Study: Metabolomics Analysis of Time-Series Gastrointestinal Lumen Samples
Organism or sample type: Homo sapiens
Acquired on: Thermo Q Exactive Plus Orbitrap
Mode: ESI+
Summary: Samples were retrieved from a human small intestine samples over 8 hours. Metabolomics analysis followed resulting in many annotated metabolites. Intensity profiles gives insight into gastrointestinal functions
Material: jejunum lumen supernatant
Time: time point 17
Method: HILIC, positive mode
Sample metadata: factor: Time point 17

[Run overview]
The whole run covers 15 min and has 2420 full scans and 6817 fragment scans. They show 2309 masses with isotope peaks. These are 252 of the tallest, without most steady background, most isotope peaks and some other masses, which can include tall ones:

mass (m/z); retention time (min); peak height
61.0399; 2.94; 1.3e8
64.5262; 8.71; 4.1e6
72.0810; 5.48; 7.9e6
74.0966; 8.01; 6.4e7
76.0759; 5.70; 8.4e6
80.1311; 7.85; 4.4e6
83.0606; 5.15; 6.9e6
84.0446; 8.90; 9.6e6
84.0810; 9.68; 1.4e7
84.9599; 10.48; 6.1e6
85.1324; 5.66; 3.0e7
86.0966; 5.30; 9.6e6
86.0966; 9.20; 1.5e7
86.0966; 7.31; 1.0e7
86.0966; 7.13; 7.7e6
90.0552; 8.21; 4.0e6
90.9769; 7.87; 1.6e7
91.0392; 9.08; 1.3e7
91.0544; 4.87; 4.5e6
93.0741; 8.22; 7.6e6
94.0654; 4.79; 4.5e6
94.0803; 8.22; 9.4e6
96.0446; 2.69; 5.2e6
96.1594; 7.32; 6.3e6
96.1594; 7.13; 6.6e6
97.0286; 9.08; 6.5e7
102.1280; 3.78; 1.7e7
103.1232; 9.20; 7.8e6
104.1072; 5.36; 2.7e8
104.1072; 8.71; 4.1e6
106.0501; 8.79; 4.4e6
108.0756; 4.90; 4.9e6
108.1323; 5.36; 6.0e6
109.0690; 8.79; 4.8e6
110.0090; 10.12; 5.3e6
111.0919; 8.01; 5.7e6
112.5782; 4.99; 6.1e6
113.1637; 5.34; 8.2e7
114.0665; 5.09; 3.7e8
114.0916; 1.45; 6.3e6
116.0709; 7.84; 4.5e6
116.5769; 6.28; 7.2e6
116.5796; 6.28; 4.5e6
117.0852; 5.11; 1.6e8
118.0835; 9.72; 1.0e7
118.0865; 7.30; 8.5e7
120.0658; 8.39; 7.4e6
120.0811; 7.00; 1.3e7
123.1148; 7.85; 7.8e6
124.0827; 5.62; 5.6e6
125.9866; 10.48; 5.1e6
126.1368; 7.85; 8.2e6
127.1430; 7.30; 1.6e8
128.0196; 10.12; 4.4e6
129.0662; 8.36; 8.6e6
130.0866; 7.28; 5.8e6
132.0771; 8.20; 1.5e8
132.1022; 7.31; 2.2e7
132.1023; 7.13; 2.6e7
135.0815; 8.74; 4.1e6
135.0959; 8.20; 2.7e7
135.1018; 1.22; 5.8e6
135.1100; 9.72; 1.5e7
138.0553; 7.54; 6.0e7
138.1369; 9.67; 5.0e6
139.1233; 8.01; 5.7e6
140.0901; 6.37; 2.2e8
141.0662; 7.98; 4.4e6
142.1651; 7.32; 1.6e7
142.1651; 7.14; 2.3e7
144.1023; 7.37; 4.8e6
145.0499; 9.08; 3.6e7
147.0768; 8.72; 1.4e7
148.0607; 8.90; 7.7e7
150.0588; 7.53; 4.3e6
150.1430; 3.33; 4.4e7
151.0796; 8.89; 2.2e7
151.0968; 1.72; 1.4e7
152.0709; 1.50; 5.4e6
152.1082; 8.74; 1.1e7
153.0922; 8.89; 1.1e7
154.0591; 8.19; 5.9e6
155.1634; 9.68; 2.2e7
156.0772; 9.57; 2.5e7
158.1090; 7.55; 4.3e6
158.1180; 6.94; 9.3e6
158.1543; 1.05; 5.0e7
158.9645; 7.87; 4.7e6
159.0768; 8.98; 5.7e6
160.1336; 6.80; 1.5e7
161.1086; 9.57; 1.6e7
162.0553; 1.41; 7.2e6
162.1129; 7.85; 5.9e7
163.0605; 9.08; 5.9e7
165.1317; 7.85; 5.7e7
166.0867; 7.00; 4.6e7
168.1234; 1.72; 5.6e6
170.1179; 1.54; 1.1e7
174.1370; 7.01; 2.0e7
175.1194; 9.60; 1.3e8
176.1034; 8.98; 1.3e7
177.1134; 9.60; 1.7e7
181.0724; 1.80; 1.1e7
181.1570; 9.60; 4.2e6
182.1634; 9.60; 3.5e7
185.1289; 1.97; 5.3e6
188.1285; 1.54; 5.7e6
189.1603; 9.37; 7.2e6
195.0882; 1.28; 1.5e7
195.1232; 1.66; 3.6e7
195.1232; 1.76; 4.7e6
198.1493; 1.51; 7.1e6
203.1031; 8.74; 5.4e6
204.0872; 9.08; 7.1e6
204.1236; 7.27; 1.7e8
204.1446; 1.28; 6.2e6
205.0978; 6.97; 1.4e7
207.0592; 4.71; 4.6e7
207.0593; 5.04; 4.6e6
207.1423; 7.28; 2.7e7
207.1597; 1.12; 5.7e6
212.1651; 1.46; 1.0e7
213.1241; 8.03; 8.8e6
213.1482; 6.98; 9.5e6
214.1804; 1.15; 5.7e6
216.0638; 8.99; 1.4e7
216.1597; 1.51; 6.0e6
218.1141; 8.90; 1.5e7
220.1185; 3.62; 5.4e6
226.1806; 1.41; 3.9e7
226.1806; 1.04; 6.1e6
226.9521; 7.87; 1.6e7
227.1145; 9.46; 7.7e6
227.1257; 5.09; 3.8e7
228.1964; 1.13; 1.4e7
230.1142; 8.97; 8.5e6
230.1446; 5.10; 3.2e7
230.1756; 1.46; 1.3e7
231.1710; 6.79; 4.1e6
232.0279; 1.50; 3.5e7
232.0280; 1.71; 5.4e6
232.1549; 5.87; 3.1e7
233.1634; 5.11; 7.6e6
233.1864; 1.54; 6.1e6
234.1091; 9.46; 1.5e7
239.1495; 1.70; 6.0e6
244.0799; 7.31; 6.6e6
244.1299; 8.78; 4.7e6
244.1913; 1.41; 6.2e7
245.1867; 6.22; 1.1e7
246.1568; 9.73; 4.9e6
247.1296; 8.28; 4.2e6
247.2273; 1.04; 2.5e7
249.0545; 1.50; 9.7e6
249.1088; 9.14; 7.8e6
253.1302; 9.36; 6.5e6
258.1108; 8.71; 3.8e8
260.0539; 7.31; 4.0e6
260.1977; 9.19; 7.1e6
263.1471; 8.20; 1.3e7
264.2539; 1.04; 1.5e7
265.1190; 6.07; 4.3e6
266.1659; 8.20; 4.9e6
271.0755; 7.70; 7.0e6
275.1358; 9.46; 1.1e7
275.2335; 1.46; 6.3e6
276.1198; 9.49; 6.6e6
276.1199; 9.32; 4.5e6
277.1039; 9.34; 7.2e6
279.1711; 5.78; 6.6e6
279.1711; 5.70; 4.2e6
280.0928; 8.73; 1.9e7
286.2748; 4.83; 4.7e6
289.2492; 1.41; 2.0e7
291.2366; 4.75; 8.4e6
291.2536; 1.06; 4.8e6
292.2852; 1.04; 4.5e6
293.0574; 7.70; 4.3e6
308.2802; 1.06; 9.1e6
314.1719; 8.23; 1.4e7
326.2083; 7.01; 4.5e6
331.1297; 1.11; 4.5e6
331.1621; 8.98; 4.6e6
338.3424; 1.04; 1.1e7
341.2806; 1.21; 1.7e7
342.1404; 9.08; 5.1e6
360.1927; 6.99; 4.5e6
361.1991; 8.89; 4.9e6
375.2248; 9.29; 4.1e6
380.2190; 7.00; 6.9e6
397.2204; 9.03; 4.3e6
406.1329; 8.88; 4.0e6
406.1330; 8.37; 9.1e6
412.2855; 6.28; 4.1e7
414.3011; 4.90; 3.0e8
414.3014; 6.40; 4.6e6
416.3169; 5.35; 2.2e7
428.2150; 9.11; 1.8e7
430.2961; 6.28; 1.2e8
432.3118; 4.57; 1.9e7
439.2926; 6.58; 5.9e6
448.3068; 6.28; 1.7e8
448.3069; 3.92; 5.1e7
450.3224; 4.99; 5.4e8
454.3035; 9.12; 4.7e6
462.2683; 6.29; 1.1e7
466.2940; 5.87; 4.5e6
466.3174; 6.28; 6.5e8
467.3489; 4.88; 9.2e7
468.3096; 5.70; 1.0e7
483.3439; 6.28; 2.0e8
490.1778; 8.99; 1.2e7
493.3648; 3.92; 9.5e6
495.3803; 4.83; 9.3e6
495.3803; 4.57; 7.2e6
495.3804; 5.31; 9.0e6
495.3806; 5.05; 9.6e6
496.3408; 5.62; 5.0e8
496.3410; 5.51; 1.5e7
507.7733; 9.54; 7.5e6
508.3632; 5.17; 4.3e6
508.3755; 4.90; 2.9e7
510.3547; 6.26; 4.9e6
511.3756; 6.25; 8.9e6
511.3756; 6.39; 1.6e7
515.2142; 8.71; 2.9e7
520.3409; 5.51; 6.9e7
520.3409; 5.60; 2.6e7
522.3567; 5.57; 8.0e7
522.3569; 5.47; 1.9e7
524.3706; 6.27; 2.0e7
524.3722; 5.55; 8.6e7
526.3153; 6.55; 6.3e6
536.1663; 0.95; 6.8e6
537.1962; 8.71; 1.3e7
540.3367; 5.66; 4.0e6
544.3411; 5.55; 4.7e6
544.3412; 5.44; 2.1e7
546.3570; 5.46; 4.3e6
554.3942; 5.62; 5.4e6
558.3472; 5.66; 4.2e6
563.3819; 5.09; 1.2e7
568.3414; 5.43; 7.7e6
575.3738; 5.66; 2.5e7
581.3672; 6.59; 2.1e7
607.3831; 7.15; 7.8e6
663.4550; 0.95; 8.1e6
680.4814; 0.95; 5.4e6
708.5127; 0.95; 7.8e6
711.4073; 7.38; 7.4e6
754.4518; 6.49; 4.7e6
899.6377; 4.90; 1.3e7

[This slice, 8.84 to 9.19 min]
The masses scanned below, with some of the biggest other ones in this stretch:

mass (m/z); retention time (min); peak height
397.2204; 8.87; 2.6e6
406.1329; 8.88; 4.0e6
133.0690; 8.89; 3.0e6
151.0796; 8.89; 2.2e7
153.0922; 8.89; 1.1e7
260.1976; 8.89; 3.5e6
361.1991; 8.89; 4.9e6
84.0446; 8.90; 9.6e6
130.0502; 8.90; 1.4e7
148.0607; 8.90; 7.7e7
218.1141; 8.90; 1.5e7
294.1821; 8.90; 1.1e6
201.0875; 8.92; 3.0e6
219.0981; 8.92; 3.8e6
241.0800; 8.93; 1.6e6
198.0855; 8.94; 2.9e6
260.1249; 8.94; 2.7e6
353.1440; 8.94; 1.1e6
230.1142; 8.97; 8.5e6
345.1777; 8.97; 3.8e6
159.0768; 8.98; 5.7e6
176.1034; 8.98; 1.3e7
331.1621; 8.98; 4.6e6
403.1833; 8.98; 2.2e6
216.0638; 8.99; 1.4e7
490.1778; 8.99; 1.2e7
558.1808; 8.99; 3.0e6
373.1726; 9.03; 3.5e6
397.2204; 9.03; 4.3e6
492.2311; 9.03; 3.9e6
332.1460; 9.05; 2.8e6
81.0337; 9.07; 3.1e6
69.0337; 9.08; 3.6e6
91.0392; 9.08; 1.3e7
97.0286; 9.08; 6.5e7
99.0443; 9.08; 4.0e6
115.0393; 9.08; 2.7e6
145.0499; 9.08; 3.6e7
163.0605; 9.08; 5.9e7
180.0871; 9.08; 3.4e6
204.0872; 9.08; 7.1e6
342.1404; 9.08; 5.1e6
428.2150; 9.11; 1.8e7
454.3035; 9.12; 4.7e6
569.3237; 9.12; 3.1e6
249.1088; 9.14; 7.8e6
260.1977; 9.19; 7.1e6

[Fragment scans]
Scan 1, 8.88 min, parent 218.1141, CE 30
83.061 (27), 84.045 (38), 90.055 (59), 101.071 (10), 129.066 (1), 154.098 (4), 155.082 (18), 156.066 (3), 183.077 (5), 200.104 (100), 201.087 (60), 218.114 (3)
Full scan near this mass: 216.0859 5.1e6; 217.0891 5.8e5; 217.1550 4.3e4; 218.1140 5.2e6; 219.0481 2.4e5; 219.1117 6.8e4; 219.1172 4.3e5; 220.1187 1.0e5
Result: Ion formula C8H16N3O4+; adduct and structure open. Likely class: Carboxylic acids and derivatives.
Peak assignments:
- m/z 83.061 C4H7N2+
- m/z 84.045 C4H6NO+
- m/z 90.055 C3H8NO2+
- m/z 101.071 C4H9N2O+
- m/z 154.098 C7H12N3O+ (CH2O2 + H2O lost)
- m/z 155.082 C7H11N2O2+ (CH5NO2 lost)
- m/z 183.077 C8H11N2O3+ (H2O + NH3 lost)
- m/z 200.104 C8H14N3O3+ (H2O lost)
- m/z 201.087 C8H13N2O4+ (NH3 lost)
- m/z 218.114 precursor

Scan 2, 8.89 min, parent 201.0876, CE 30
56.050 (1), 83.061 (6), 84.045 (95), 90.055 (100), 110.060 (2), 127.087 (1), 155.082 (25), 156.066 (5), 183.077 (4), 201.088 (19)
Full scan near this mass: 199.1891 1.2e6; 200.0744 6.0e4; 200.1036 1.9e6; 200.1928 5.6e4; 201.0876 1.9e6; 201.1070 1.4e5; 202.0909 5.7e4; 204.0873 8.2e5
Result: Comes out with scan 1, whose fragments include this mass, so it may be a piece formed before the scan. From this scan alone: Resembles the [M+H]+ spectrum of Pyroglutamylglycine (O=C(O)CNC(=O)C1CCC(=O)N1, m/z 187.0713); the precursor differs by +CH2. That gives C8H12N2O4 ([M+H]+). The formula is firmer than the structure.
Peak assignments:
- m/z 56.050 C3H6N+
- m/z 84.045 C4H6NO+
- m/z 90.055 C3H8NO2+
- m/z 110.060 C6H8NO+ (C2H5NO3 lost)
- m/z 127.087 C6H11N2O+ (C2H2O3 lost)
- m/z 155.082 C7H11N2O2+ (CH2O2 lost)
- m/z 156.066 C7H10NO3+ (CH3NO lost)
- m/z 183.077 C8H11N2O3+ (H2O lost)
- m/z 201.088 precursor

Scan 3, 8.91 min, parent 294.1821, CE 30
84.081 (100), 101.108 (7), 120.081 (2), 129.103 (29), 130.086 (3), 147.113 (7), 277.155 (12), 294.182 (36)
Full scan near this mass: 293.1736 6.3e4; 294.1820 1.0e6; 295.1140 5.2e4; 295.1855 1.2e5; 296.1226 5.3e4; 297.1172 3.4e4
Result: Tentatively Lysylphenylalanine, NCCCCC(N)C(=O)NC(Cc1ccccc1)C(=O)O or a related isomer (C15H23N3O3, [M+H]+).
Peak assignments:
- m/z 84.081 C5H10N+
- m/z 101.108 C5H13N2+
- m/z 129.103 C6H13N2O+
- m/z 147.113 C6H15N2O2+
- m/z 277.155 C15H21N2O3+ (NH3 lost)
- m/z 294.182 precursor

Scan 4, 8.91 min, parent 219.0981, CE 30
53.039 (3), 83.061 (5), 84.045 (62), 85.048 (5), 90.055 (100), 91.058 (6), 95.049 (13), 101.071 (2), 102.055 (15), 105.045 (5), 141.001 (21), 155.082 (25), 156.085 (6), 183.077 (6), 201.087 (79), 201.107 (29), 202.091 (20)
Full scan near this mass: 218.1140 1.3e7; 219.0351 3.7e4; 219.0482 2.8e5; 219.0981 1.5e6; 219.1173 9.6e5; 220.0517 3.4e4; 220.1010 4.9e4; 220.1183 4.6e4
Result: [M+H]+ of C8H14N2O5; probably r-glutamyl alanine, CC(NC(=O)C(N)CCC(=O)O)C(=O)O or a near isomer.
Peak assignments:
- m/z 83.061 C4H7N2+
- m/z 84.045 C4H6NO+
- m/z 90.055 C3H8NO2+
- m/z 95.049 C6H7O+
- m/z 102.055 C4H8NO2+
- m/z 105.045 C6H5N2+
- m/z 155.082 C7H11N2O2+ (CH2O2 + H2O lost)
- m/z 183.077 C8H11N2O3+ (2 H2O lost)
- m/z 201.087 C8H13N2O4+ (H2O lost)

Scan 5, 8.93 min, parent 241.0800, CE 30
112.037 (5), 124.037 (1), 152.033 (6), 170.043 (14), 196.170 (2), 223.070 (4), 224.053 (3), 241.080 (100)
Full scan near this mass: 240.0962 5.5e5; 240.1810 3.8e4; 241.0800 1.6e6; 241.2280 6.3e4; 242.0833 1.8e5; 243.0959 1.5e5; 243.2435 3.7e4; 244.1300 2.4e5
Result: Appears at about the same time as scan 4, and the two masses fit one molecule, C8H14N2O5, as [M+H]+ there and [M+Na]+ here. So this ion is probably C8H14N2NaO5+.
Ranked candidates for C8H14N2O5 [M+Na]+:
- 0.25 Alanine glutamate, CC(N)C(=O)NC(CCC(=O)O)C(=O)O
- 0.24 r-glutamyl alanine, CC(NC(=O)C(N)CCC(=O)O)C(=O)O
- 0.05 CC(NC(=O)CCC(N)C(=O)O)C(=O)O
- 0.46 other
Peak assignments:
- m/z 112.037 C3H7NNaO2+
- m/z 124.037 C4H7NNaO2+
- m/z 152.033 C5H7NNaO3+ (C3H7NO2 lost)
- m/z 170.043 C5H9NNaO4+ (C3H5NO lost)
- m/z 223.070 C8H12N2NaO4+ (H2O lost)
- m/z 224.053 C8H11NNaO5+ (NH3 lost)
- m/z 241.080 precursor

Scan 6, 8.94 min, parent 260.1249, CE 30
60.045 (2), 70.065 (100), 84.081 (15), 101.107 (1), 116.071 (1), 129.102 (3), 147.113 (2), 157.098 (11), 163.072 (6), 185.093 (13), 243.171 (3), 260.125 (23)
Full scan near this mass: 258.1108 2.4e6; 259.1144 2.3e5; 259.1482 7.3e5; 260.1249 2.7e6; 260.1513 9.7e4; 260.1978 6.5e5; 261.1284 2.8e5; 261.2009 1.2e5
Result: C10H18N3O5+; most likely C10H17N3O5 as [M+H]+. No structure assigned.
Ranked candidates for C10H17N3O5 [M+H]+:
- 0.45 Pro-Ser-Gly, O=C(O)CNC(=O)C(CO)NC(=O)C1CCCN1
- 0.55 other
Peak assignments:
- m/z 70.065 C4H8N+
- m/z 84.081 C5H10N+
- m/z 157.098 C7H13N2O2+
- m/z 163.072 C5H11N2O4+ (C5H7NO lost)
- m/z 185.093 C8H13N2O3+ (C2H5NO2 lost)
- m/z 260.125 precursor

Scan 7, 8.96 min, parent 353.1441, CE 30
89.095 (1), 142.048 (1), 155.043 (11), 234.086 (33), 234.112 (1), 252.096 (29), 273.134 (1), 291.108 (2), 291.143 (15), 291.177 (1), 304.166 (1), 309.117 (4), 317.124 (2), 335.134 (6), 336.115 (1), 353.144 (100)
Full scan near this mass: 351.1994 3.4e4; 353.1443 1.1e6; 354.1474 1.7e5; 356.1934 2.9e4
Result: Ion formula probably C13H22N4NaO6+.
Peak assignments:
- m/z 155.043 C4H8N2NaO3+
- m/z 234.086 C9H13N3NaO3+
- m/z 252.096 C9H15N3NaO4+
- m/z 291.108 C11H16N4NaO4+ (C2H6O2 lost)
- m/z 291.143 C12H20N4NaO3+ (CH2O3 lost)
- m/z 309.117 C11H18N4NaO5+ (C2H4O lost)
- m/z 335.134 C13H20N4NaO5+ (H2O lost)
- m/z 353.144 precursor

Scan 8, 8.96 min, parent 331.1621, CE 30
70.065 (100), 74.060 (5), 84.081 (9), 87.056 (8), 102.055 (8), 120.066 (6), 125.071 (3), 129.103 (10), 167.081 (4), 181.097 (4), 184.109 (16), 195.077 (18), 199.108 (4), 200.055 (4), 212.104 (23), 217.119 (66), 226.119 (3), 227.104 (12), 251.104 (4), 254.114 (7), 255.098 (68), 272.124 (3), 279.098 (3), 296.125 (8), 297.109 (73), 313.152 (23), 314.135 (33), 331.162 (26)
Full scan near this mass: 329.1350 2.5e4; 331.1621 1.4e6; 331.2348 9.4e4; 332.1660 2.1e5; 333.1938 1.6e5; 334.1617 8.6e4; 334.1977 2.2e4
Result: Ion formula C13H23N4O6+; adduct and structure open.
Peak assignments:
- m/z 70.065 C4H8N+
- m/z 74.060 C3H8NO+
- m/z 84.081 C5H10N+
- m/z 87.056 C3H7N2O+
- m/z 102.055 C4H8NO2+
- m/z 120.066 C4H10NO3+
- m/z 129.103 C6H13N2O+
- m/z 181.097 C9H13N2O2+
- m/z 184.109 C8H14N3O2+
- m/z 195.077 C9H11N2O3+
- m/z 199.108 C9H15N2O3+
- m/z 200.055 C8H10NO5+
- m/z 212.104 C9H14N3O3+
- m/z 217.119 C9H17N2O4+
- m/z 227.104 C10H15N2O4+
- m/z 251.104 C12H15N2O4+
- m/z 254.114 C11H16N3O4+ (C2H7NO2 lost)
- m/z 255.098 C11H15N2O5+ (C2H8N2O lost)
- m/z 296.125 C13H18N3O5+ (H2O + NH3 lost)
- m/z 313.152 C13H21N4O5+ (H2O lost)
- m/z 314.135 C13H20N3O6+ (NH3 lost)
- m/z 331.162 precursor

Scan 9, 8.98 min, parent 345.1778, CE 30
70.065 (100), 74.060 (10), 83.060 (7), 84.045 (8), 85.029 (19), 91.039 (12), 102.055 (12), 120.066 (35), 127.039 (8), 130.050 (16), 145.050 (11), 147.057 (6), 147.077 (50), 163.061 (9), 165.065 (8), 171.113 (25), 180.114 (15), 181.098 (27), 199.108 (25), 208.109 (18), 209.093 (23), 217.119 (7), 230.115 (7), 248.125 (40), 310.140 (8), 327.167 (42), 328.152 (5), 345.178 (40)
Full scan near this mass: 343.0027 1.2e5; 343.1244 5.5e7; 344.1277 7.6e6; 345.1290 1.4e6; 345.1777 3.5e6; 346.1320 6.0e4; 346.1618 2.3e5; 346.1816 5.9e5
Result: C14H25N4O6+; most likely C14H24N4O6 as [M+H]+. No structure assigned.
Ranked candidates for C14H24N4O6 [M+H]+:
- 0.10 Pro-Thr-Gln, CC(O)C(NC(=O)C1CCCN1)C(=O)NC(CCC(N)=O)C(=O)O
- 0.03 Pro-Gln-Thr, CC(O)C(NC(=O)C(CCC(N)=O)NC(=O)C1CCCN1)C(=O)O
- 0.87 other
Peak assignments:
- m/z 70.065 C4H8N+
- m/z 74.060 C3H8NO+
- m/z 83.060 C4H7N2+
- m/z 84.045 C4H6NO+
- m/z 85.029 C4H5O2+
- m/z 91.039 C3H7O3+
- m/z 102.055 C4H8NO2+
- m/z 120.066 C4H10NO3+
- m/z 127.039 C6H7O3+
- m/z 130.050 C5H8NO3+
- m/z 145.050 C6H9O4+
- m/z 147.077 C5H11N2O3+
- m/z 163.061 C6H11O5+
- m/z 165.065 C8H9N2O2+
- m/z 171.113 C8H15N2O2+
- m/z 180.114 C9H14N3O+
- m/z 181.098 C9H13N2O2+
- m/z 199.108 C9H15N2O3+
- m/z 208.109 C10H14N3O2+
- m/z 209.093 C10H13N2O3+
- m/z 217.119 C9H17N2O4+
- m/z 230.115 C9H16N3O4+
- m/z 248.125 C9H18N3O5+ (C5H7NO lost)
- m/z 310.140 C14H20N3O5+ (H2O + NH3 lost)
- m/z 327.167 C14H23N4O5+ (H2O lost)
- m/z 328.152 C14H22N3O6+ (NH3 lost)
- m/z 345.178 precursor

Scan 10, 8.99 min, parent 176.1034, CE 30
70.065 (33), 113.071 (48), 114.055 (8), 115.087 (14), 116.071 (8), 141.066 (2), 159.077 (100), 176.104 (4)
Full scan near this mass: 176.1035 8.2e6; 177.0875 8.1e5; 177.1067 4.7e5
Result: C6H13N3O3, seen as [M+H]+. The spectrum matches Citrulline, NC(=O)NCCCC(N)C(=O)O (MSI level 2).
Peak assignments:
- m/z 70.065 C4H8N+
- m/z 113.071 C5H9N2O+ (CH5NO2 lost)
- m/z 114.055 C5H8NO2+ (CH6N2O lost)
- m/z 115.087 C5H11N2O+ (CH3NO2 lost)
- m/z 116.071 C5H10NO2+ (CH4N2O lost)
- m/z 141.066 C6H9N2O2+ (H2O + NH3 lost)
- m/z 159.077 C6H11N2O3+ (NH3 lost)
- m/z 176.104 precursor

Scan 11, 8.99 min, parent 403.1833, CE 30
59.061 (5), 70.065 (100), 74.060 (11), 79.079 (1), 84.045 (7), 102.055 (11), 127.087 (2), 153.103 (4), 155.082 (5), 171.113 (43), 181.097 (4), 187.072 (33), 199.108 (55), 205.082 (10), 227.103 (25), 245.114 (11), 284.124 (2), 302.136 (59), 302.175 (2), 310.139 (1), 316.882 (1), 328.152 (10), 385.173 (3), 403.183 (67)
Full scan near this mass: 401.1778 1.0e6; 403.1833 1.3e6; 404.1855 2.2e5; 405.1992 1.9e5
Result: C16H27N4O8+; most likely C16H26N4O8 as [M+H]+. No structure assigned. Likely class: Polypeptides.
Ranked candidates for C16H26N4O8 [M+H]+:
- 0.22 CC(O)C(N)C(=O)N1CCCC1C(=O)NC(CCC(=O)O)C(=O)NCC(=O)O (in silico)
- 0.78 other
Peak assignments:
- m/z 59.061 C2H7N2+
- m/z 70.065 C4H8N+
- m/z 74.060 C3H8NO+
- m/z 84.045 C4H6NO+
- m/z 102.055 C4H8NO2+
- m/z 153.103 C8H13N2O+
- m/z 155.082 C7H11N2O2+
- m/z 171.113 C8H15N2O2+
- m/z 187.072 C7H11N2O4+
- m/z 199.108 C9H15N2O3+
- m/z 205.082 C7H13N2O5+
- m/z 227.103 C10H15N2O4+
- m/z 245.114 C10H17N2O5+
- m/z 302.136 C12H20N3O6+
- m/z 328.152 C14H22N3O6+ (C2H5NO2 lost)
- m/z 403.183 precursor

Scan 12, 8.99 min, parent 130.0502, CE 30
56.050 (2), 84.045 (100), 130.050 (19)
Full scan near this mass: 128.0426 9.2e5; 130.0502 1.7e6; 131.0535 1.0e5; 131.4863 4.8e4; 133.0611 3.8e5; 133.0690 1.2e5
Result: C5H8NO3+; most likely C5H7NO3 as [M+H]+. No structure assigned.
Ranked candidates for C5H7NO3 [M+H]+:
- 0.27 Pyroglutamic acid, O=C1CCC(C(=O)O)N1
- 0.08 2-methylidene-1,3-oxazolidine-4-carboxylic acid, C=C1NC(C(=O)O)CO1
- 0.05 6-oxa-1-azabicyclo[3.1.0]hexane-2-carboxylic acid, O=C(O)C1CCC2ON21
- 0.60 other
Peak assignments:
- m/z 84.045 C4H6NO+ (CH2O2 lost)
- m/z 130.050 precursor

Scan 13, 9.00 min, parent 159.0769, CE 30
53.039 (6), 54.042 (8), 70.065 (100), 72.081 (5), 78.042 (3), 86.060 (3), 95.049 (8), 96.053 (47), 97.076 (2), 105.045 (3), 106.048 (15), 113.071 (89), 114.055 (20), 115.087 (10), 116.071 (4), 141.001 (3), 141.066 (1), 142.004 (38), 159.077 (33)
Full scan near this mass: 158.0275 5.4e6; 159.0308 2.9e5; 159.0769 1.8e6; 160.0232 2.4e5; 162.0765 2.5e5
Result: Elutes with scan 10, and the two masses fit one molecule, C6H13N3O3, as [M+H]+ there and [M+H-NH3]+ here. So this ion is probably C6H11N2O3+.
Ranked candidates for C6H10N2O3 [M+H]+:
- 0.09 NC(CCCN=C=O)C(=O)O (in silico)
- 0.07 2-oxo-1,3-diazepane-4-carboxylic acid, O=C1NCCCC(C(=O)O)N1
- 0.84 other
Peak assignments:
- m/z 53.039 C4H5+
- m/z 70.065 C4H8N+ (C2H3NO3 lost)
- m/z 72.081 C4H10N+ (C2HNO3 lost)
- m/z 113.071 C5H9N2O+ (CH2O2 lost)
- m/z 114.055 C5H8NO2+ (CH3NO lost)
- m/z 115.087 C5H11N2O+ (CO2 lost)
- m/z 116.071 C5H10NO2+ (HNCO lost)
- m/z 159.077 precursor

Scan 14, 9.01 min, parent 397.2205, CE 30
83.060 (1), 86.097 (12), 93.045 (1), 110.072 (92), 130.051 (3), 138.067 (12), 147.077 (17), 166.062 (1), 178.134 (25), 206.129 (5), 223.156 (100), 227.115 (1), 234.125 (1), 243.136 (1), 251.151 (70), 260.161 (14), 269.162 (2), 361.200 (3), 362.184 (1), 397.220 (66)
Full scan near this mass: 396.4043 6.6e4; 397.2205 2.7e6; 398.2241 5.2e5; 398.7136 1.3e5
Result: Tentatively CC(C)CC(NC(=O)C(N)Cc1cnc[nH]1)C(=O)NC(CCC(N)=O)C(=O)O or a related isomer (C17H28N6O5, [M+H]+). Likely class: Polypeptides.
Ranked candidates for C17H28N6O5 [M+H]+:
- 0.10 CC(C)CC(NC(=O)C(N)Cc1cnc[nH]1)C(=O)NC(CCC(N)=O)C(=O)O
- 0.04 CCC(C)C(NC(=O)C(N)Cc1cnc[nH]1)C(=O)NC(CCC(N)=O)C(=O)O
- 0.86 other
Peak assignments:
- m/z 86.097 C5H12N+
- m/z 110.072 C5H8N3+
- m/z 138.067 C6H8N3O+
- m/z 147.077 C5H11N2O3+
- m/z 178.134 C10H16N3+
- m/z 206.129 C11H16N3O+
- m/z 223.156 C11H19N4O+
- m/z 251.151 C12H19N4O2+
- m/z 260.161 C11H22N3O4+
- m/z 397.220 precursor

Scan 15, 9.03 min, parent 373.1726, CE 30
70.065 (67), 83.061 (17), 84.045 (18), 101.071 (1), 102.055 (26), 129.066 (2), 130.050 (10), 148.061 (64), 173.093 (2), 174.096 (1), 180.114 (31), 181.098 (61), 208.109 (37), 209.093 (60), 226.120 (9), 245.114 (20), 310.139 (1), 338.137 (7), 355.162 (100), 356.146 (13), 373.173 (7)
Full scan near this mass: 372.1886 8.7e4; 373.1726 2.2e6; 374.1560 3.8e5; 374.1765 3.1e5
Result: C15H25N4O7+; most likely C15H24N4O7 as [M+H]+. No structure assigned.
Ranked candidates for C15H24N4O7 [M+H]+:
- 0.37 Gln-Pro-Glu, NC(=O)CCC(N)C(=O)N1CCCC1C(=O)NC(CCC(=O)O)C(=O)O
- 0.63 other
Peak assignments:
- m/z 70.065 C4H8N+
- m/z 83.061 C4H7N2+
- m/z 84.045 C4H6NO+
- m/z 102.055 C4H8NO2+
- m/z 130.050 C5H8NO3+
- m/z 148.061 C5H10NO4+
- m/z 180.114 C9H14N3O+
- m/z 181.098 C9H13N2O2+
- m/z 208.109 C10H14N3O2+
- m/z 209.093 C10H13N2O3+
- m/z 226.120 C10H16N3O3+
- m/z 245.114 C10H17N2O5+
- m/z 355.162 C15H23N4O6+ (H2O lost)
- m/z 356.146 C15H22N3O7+ (NH3 lost)
- m/z 373.173 precursor

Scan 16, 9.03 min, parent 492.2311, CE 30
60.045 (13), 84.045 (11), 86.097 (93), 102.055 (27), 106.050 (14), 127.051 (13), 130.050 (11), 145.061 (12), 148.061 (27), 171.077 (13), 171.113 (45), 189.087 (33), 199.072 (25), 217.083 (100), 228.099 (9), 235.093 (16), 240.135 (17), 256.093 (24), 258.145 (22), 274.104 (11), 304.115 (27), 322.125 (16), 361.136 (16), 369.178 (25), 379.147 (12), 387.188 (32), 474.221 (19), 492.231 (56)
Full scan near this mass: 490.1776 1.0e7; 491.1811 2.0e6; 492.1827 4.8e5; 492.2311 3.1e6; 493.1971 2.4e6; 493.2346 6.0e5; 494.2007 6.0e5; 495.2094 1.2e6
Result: C19H34N5O10+; most likely C19H33N5O10 as [M+H]+. No structure assigned.
Peak assignments:
- m/z 60.045 C2H6NO+
- m/z 84.045 C4H6NO+
- m/z 86.097 C5H12N+
- m/z 102.055 C4H8NO2+
- m/z 106.050 C3H8NO3+
- m/z 127.051 C5H7N2O2+
- m/z 130.050 C5H8NO3+
- m/z 145.061 C5H9N2O3+
- m/z 148.061 C5H10NO4+
- m/z 171.077 C7H11N2O3+
- m/z 171.113 C8H15N2O2+
- m/z 189.087 C7H13N2O4+
- m/z 199.072 C8H11N2O4+
- m/z 217.083 C8H13N2O5+
- m/z 228.099 C9H14N3O4+
- m/z 235.093 C8H15N2O6+
- m/z 240.135 C11H18N3O3+
- m/z 256.093 C10H14N3O5+
- m/z 258.145 C11H20N3O4+
- m/z 274.104 C10H16N3O6+
- m/z 304.115 C11H18N3O7+
- m/z 322.125 C11H20N3O8+
- m/z 361.136 C13H21N4O8+
- m/z 369.178 C16H25N4O6+
- m/z 379.147 C13H23N4O9+
- m/z 387.188 C16H27N4O7+
- m/z 474.221 C19H32N5O9+ (H2O lost)
- m/z 492.231 precursor

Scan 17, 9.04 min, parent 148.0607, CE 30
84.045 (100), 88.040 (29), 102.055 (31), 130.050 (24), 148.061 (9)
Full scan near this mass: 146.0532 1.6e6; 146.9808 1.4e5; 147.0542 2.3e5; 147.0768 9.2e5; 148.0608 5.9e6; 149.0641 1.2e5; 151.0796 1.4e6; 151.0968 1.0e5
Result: Tentatively glutamic acid, NC(CCC(=O)O)C(=O)O (C5H9NO4, [M+H]+). Likely class: Carboxylic acids and derivatives.
Ranked candidates for C5H9NO4 [M+H]+:
- 0.51 glutamic acid, NC(CCC(=O)O)C(=O)O
- 0.08 CC(N)(CC(=O)O)C(=O)O
- 0.07 3-Aminopentanedioic acid, NC(CC(=O)O)CC(=O)O
- 0.03 N-methyl-d-aspartic acid, CNC(CC(=O)O)C(=O)O
- 0.31 other
Peak assignments:
- m/z 84.045 C4H6NO+ (CH2O2 + H2O lost)
- m/z 88.040 C3H6NO2+ (C2H4O2 lost)
- m/z 102.055 C4H8NO2+ (CH2O2 lost)
- m/z 130.050 C5H8NO3+ (H2O lost)
- m/z 148.061 precursor

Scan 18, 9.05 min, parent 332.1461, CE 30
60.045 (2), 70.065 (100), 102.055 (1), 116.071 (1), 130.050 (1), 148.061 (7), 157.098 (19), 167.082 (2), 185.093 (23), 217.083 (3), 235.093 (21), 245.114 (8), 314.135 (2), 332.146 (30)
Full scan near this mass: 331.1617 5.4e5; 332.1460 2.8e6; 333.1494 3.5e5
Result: Tentatively Pro-Ser-Glu, O=C(O)CCC(NC(=O)C(CO)NC(=O)C1CCCN1)C(=O)O or a related isomer (C13H21N3O7, [M+H]+).
Peak assignments:
- m/z 70.065 C4H8N+
- m/z 148.061 C5H10NO4+
- m/z 157.098 C7H13N2O2+
- m/z 185.093 C8H13N2O3+
- m/z 235.093 C8H15N2O6+ (C5H7NO lost)
- m/z 245.114 C10H17N2O5+ (C3H5NO2 lost)
- m/z 332.146 precursor

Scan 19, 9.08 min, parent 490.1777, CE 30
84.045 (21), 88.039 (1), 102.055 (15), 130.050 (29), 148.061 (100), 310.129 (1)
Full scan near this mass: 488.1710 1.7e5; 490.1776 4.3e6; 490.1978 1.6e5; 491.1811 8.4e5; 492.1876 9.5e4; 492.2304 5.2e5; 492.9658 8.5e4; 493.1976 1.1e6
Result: Likely magnesium adduct ion: MgC17H30N4O11+.

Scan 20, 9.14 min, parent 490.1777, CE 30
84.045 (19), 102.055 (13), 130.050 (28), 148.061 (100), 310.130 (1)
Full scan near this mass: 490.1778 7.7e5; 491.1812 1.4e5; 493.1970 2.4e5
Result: Likely magnesium adduct ion: MgC17H30N4O11+.

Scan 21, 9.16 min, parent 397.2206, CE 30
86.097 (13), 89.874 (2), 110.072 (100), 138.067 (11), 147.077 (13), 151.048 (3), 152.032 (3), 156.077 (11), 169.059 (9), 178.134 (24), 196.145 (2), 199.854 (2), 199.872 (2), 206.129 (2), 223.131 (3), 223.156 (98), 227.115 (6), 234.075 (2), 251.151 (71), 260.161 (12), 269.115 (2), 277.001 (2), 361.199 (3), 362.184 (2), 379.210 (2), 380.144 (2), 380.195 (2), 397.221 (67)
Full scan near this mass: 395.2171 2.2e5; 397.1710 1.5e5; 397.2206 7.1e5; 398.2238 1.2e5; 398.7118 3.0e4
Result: Tentatively CC(C)CC(NC(=O)C(N)Cc1cnc[nH]1)C(=O)NC(CCC(N)=O)C(=O)O or a related isomer (C17H28N6O5, [M+H]+).
Ranked candidates for C17H28N6O5 [M+H]+:
- 0.10 CC(C)CC(NC(=O)C(N)Cc1cnc[nH]1)C(=O)NC(CCC(N)=O)C(=O)O
- 0.04 CCC(C)C(NC(=O)C(N)Cc1cnc[nH]1)C(=O)NC(CCC(N)=O)C(=O)O
- 0.86 other
Peak assignments:
- m/z 86.097 C5H12N+
- m/z 110.072 C5H8N3+
- m/z 138.067 C6H8N3O+
- m/z 147.077 C5H11N2O3+
- m/z 156.077 C6H10N3O2+
- m/z 178.134 C10H16N3+
- m/z 223.156 C11H19N4O+
- m/z 251.151 C12H19N4O2+
- m/z 260.161 C11H22N3O4+
- m/z 397.221 precursor

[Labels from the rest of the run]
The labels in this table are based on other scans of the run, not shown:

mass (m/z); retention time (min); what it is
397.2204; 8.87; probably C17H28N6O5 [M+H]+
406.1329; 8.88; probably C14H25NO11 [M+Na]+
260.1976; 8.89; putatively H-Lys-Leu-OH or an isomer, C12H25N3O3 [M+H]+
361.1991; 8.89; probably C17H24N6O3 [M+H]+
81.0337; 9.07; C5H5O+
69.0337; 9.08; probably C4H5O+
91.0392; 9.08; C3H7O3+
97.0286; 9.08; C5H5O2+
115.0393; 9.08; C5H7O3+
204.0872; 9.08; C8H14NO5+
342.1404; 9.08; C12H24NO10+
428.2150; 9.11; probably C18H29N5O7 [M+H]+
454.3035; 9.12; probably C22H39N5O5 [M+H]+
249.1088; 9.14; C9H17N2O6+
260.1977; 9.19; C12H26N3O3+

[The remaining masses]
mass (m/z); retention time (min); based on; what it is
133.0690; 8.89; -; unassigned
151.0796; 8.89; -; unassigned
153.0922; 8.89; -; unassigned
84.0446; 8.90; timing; probably an in-source fragment of the molecule that gives 148.0607 (tentatively glutamic acid)
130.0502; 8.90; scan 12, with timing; probably [M+H-H2O]+ of the molecule that gives 148.0607 (tentatively glutamic acid)
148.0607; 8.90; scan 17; tentatively glutamic acid, C5H9NO4 [M+H]+
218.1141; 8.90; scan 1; C8H16N3O4+
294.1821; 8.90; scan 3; tentatively Lysylphenylalanine or an isomer, C15H23N3O3 [M+H]+
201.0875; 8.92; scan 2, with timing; probably [M+H-H2O]+ of the molecule that gives 219.0981 (likely r-glutamyl alanine or an isomer)
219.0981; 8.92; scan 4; likely r-glutamyl alanine or an isomer, C8H14N2O5 [M+H]+
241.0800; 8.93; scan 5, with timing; probably [M+Na]+ of the molecule that gives 219.0981 (likely r-glutamyl alanine or an isomer)
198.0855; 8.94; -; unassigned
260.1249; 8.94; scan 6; probably C10H17N3O5 [M+H]+
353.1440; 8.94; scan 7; tentatively C13H22N4NaO6+
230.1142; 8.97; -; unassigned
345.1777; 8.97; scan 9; probably C14H24N4O6 [M+H]+
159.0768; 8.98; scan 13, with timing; probably [M+H-NH3]+ of the molecule that gives 176.1034 (putatively Citrulline)
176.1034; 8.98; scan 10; putatively Citrulline, C6H13N3O3 [M+H]+
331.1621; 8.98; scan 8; C13H23N4O6+
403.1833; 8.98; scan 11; probably C16H26N4O8 [M+H]+
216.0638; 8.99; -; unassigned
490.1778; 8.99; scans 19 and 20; probably a magnesium adduct ion
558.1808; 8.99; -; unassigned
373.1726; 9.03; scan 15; probably C15H24N4O7 [M+H]+
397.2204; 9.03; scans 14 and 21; tentatively CC(C)CC(NC(=O)C(N)Cc1cnc[nH]1)C(=O)NC(CCC(N)=O)C(=O)O or an isomer, C17H28N6O5 [M+H]+
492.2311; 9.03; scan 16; probably C19H33N5O10 [M+H]+
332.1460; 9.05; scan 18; tentatively Pro-Ser-Glu or an isomer, C13H21N3O7 [M+H]+
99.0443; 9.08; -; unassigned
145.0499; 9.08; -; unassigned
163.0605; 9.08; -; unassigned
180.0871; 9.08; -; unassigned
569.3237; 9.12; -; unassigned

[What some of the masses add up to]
- At 8.90 min, 3 masses probably come from one molecule, tentatively glutamic acid (C5H9NO4): 148.0607 [M+H]+, 130.0502 [M+H-H2O]+ and 84.0446 fragment.
- At 8.92 min, 3 masses probably come from one molecule, likely r-glutamyl alanine or an isomer (C8H14N2O5): 219.0981 [M+H]+, 241.0800 [M+Na]+ and 201.0875 [M+H-H2O]+.
- At 8.98 min, 2 masses probably come from one molecule, putatively Citrulline (C6H13N3O3): 176.1034 [M+H]+ and 159.0768 [M+H-NH3]+.